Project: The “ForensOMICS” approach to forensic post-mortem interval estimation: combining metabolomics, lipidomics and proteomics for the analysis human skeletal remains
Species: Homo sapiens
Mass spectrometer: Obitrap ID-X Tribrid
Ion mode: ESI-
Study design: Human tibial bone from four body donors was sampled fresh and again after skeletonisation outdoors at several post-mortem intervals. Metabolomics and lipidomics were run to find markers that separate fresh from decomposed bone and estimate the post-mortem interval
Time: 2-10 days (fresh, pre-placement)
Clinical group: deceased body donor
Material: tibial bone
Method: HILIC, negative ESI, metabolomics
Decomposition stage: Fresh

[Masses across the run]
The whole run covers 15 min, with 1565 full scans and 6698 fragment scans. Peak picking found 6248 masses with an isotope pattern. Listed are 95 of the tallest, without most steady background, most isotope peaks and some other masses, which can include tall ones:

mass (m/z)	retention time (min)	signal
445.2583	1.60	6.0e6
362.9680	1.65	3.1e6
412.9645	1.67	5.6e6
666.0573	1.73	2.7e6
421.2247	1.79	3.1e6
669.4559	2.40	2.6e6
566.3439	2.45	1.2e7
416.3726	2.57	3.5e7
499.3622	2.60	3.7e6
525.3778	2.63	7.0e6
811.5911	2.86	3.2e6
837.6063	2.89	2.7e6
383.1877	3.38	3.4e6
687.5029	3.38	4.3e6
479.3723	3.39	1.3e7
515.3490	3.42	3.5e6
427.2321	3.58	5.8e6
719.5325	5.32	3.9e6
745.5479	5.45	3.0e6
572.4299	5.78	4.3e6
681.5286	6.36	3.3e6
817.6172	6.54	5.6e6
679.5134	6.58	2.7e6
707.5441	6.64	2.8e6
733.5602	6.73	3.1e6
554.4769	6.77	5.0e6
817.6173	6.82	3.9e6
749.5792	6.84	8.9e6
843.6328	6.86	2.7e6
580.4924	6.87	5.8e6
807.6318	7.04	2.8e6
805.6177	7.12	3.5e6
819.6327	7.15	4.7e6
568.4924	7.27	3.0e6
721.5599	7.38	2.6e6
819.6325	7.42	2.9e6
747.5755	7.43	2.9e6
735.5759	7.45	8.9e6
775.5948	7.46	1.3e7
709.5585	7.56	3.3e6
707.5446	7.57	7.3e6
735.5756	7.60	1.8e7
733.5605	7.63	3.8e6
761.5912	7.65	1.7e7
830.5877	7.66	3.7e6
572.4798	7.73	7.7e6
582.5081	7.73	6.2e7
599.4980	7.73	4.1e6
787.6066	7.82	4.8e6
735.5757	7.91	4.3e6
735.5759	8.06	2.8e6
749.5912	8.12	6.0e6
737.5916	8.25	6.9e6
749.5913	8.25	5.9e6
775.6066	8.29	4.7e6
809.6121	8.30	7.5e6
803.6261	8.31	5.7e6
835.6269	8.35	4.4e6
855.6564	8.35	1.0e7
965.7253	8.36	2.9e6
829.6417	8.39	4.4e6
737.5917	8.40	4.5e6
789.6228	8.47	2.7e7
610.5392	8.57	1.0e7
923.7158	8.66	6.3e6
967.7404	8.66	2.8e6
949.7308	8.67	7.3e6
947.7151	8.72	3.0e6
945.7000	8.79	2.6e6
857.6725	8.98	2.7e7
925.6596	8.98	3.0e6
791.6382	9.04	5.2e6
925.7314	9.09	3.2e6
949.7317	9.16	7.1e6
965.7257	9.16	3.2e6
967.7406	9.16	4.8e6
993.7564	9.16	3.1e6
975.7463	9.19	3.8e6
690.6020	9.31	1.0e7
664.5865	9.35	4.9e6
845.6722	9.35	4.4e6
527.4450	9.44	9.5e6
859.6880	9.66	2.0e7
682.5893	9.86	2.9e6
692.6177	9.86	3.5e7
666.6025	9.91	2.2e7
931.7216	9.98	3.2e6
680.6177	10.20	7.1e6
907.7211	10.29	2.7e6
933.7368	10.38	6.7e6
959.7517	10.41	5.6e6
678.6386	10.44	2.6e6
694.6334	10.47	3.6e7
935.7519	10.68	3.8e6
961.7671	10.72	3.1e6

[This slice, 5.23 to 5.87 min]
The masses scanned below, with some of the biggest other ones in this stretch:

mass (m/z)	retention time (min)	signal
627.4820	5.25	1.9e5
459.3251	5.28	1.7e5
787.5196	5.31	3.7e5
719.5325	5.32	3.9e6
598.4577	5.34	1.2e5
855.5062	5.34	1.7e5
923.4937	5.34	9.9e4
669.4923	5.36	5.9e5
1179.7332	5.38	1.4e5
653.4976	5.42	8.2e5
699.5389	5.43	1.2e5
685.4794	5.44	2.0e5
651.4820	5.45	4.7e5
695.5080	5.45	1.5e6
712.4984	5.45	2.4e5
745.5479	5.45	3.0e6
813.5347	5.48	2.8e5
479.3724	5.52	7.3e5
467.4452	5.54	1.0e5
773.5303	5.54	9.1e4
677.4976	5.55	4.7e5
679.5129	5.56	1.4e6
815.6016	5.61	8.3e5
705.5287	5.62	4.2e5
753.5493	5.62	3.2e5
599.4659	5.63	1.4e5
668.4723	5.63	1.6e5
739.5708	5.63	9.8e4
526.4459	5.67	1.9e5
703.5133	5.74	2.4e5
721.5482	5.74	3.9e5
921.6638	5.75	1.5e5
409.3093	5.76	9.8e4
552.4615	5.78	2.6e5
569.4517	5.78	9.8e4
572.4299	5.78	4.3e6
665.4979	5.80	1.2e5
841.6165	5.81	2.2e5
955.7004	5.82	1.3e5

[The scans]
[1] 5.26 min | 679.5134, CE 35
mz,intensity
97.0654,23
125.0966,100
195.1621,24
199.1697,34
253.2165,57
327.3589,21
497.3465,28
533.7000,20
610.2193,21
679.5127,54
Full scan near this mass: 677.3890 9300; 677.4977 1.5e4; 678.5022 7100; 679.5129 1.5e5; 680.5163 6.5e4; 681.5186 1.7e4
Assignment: Composition C40H71O8-; not identified further. Confidence 0.95.
Peak formulas, by exact mass: 97.0654 = C6H9O-; 125.0966 = C8H13O-; 199.1697 = C12H23O2-; 253.2165 = C16H29O2-; 497.3465 = C28H49O7-; 679.5127 = C40H71O8- precursor

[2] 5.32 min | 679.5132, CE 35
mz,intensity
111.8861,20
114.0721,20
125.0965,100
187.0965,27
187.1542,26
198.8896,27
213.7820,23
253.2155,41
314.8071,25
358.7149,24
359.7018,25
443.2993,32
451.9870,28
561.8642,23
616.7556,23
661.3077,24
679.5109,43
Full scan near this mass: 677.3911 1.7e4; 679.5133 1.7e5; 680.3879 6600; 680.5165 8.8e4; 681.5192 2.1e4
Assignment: Best ion formula, uncertain: C40H71O8-. Much of the strong signal is not assigned to this ion.

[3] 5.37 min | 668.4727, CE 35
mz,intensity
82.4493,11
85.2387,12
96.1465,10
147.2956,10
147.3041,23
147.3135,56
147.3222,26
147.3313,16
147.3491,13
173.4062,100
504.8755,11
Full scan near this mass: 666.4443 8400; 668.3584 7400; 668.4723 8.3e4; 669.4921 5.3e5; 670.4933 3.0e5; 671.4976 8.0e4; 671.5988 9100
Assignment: Composition C37H66NO9-; not identified further. This ion alone may not settle the call. Much of the strong signal is not assigned to this ion.

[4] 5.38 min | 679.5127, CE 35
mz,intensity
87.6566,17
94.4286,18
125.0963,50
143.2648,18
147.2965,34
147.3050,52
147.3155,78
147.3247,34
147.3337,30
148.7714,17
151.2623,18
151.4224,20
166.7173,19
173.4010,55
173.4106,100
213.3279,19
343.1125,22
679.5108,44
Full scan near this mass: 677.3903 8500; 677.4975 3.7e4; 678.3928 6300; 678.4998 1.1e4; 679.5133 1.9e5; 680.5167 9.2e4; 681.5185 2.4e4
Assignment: Best ion formula, uncertain: C40H71O8-. A better scan would help confirm this. Much of the strong signal is not assigned to this ion.

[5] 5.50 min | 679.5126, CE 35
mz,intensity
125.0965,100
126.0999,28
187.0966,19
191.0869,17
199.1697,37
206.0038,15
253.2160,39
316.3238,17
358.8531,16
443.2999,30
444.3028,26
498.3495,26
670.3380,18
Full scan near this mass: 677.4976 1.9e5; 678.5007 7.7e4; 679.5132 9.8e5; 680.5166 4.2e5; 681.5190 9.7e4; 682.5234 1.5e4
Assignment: Composition C40H71O8-; not identified further. Confidence 0.91.
Peak formulas, by exact mass: 125.0965 = C8H13O-; 187.0966 = C9H15O4-; 199.1697 = C12H23O2-; 253.2160 = C16H29O2-; 443.2999 = C24H43O7-

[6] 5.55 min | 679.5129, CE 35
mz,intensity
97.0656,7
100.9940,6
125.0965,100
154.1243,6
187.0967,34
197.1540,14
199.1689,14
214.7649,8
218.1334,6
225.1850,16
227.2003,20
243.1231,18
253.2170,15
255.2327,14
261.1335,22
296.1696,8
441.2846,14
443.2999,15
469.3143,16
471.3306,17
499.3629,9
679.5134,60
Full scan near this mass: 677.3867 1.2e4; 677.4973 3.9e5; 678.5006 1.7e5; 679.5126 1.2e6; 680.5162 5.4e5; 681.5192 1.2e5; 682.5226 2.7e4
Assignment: Composition C40H71O8-; not identified further. Confidence 0.95.
Peak formulas, by exact mass: 97.0656 = C6H9O-; 125.0965 = C8H13O-; 187.0967 = C9H15O4-; 197.1540 = C12H21O2-; 199.1689 = C12H23O2-; 225.1850 = C14H25O2-; 227.2003 = C14H27O2-; 243.1231 = C12H19O5-; 261.1335 = C12H21O6-; 441.2846 = C24H41O7-; 443.2999 = C24H43O7-; 469.3143 = C26H45O7-; 471.3306 = C26H47O7-; 499.3629 = C28H51O7-; 679.5134 = C40H71O8- precursor

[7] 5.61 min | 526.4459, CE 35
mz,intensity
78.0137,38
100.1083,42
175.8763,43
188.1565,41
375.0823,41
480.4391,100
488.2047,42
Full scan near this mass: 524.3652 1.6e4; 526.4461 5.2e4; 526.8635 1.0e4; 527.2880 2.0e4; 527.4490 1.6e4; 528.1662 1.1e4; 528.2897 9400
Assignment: Best ion formula, uncertain: C31H60NO5-. Much of the strong signal is not assigned to this ion.

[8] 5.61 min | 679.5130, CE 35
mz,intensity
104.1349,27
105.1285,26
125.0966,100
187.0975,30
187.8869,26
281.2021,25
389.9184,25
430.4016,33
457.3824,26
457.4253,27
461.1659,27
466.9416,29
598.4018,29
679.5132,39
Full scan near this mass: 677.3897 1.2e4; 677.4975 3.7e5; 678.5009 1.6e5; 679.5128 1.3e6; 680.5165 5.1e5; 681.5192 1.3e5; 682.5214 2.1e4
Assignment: Best ion formula, uncertain: C40H71O8-.

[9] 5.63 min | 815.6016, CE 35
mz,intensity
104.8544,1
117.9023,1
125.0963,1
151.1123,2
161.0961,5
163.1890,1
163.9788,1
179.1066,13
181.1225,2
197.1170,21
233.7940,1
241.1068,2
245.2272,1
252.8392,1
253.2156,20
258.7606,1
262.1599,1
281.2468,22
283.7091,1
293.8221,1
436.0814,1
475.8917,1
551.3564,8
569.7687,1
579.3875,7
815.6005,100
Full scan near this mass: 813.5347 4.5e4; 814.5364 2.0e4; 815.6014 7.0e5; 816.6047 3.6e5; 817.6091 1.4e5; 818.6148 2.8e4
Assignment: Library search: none. No confident formula.

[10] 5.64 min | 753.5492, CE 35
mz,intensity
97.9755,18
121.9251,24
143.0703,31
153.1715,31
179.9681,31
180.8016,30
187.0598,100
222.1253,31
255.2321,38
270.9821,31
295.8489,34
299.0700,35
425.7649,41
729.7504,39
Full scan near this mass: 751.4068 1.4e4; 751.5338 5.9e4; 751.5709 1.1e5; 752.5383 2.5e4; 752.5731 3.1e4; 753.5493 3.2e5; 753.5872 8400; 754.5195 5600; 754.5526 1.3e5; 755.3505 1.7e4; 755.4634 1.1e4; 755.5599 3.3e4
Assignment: Best ion formula, uncertain: C43H77O10-. Much of the strong signal is not assigned to this ion.

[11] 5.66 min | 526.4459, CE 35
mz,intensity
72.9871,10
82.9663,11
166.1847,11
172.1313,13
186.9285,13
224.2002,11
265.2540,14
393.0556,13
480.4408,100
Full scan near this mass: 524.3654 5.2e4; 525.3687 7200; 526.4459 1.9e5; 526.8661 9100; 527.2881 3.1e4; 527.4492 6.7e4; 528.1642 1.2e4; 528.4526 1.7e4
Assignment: Composition C31H60NO5-; not identified further. Confidence 0.96.
Peak formulas, by exact mass: 224.2002 = C14H26NO-; 480.4408 = C30H58NO3-

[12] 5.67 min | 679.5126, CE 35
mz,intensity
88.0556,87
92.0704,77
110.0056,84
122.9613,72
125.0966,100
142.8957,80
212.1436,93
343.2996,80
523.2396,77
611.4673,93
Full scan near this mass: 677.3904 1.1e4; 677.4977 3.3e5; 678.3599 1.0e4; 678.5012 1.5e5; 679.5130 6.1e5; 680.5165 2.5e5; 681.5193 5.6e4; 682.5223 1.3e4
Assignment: Best ion formula, uncertain: C40H71O8-.

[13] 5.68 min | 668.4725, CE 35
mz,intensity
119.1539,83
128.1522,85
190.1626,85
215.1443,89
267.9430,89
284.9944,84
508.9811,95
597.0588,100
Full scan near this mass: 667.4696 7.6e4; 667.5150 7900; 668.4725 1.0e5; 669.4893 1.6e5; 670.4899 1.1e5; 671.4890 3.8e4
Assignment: Best ion formula, uncertain: C37H66NO9-. This ion alone may not settle the call. Much of the strong signal is not assigned to this ion.

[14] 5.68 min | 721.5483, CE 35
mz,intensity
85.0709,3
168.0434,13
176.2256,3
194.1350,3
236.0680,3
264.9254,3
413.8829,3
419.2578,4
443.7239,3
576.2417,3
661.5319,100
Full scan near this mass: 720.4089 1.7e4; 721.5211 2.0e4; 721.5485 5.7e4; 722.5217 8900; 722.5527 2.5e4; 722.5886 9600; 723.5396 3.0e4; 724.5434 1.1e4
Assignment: Best ion formula, uncertain: C38H78N2O8P-.

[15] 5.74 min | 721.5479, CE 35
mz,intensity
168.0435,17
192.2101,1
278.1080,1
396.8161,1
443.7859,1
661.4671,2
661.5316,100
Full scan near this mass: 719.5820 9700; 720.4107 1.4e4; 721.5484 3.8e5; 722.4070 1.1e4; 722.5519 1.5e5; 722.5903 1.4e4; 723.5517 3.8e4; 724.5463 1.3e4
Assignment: Composition C38H78N2O8P-; not identified further. A better scan would help confirm this.

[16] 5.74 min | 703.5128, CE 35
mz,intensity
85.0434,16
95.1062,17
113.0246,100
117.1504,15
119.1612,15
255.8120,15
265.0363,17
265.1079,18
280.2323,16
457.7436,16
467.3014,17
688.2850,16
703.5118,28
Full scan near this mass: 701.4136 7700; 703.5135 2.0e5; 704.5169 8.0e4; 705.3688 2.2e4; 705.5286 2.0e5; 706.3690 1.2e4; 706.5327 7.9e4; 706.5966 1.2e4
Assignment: Best ion formula, uncertain: C42H71O8-.

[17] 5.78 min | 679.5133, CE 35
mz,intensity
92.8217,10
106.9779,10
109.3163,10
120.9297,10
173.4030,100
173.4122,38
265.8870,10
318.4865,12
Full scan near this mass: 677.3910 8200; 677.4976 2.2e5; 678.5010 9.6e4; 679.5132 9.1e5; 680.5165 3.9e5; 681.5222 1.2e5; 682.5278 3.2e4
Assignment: Best ion formula, uncertain: C40H71O8-. A better scan would help confirm this. Much of the strong signal is not assigned to this ion.

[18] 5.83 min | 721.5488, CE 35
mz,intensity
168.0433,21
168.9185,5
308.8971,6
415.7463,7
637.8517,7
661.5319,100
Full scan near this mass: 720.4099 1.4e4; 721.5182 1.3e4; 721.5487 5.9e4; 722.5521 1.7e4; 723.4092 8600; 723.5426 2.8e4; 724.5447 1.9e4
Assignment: Best ion formula, uncertain: C38H78N2O8P-. A better scan would help confirm this.

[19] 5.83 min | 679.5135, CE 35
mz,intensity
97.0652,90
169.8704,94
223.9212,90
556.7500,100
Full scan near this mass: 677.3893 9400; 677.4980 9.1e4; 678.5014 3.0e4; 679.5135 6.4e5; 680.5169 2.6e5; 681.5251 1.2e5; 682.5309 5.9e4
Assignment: Best ion formula, uncertain: C40H71O8-. A better scan would help confirm this. Much of the strong signal is not assigned to this ion.

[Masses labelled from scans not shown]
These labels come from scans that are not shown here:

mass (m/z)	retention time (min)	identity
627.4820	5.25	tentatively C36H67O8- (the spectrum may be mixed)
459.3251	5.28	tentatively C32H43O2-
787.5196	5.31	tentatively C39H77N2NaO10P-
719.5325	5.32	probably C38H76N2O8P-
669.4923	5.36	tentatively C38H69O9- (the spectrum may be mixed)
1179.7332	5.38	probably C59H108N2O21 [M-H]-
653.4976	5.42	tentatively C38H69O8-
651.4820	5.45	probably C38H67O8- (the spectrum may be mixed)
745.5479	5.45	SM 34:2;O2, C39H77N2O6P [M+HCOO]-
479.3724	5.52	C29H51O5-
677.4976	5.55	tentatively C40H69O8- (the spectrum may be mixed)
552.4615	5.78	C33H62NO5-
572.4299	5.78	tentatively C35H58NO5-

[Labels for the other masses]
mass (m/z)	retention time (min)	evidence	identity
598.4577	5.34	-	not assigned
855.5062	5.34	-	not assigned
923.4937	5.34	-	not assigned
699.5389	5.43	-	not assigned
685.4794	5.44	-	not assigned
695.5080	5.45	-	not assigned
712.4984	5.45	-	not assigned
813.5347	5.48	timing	probably [M+HCOO+HCOONa]- of the molecule that gives 745.5479 (SM 34:2;O2)
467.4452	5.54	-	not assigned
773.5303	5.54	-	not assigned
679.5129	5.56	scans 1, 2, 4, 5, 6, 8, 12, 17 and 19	C40H71O8-
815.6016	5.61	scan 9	not assigned
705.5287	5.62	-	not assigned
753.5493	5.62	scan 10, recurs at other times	tentatively C43H77O10- (the spectrum may be mixed) (perhaps background, or a peak's tail)
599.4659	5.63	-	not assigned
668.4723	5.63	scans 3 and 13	probably C37H66NO9- (the spectrum may be mixed)
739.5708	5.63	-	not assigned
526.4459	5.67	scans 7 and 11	tentatively C31H60NO5- (the spectrum may be mixed)
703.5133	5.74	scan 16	tentatively C42H71O8-
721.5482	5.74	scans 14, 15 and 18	tentatively C38H78N2O8P-
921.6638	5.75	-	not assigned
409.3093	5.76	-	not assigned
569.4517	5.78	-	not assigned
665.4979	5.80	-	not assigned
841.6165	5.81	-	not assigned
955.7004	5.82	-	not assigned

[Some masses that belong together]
- At 5.45 min, 2 masses probably come from one molecule, SM 34:2;O2 (C39H77N2O6P): 745.5479 [M+HCOO]- and 813.5347 [M+HCOO+HCOONa]-.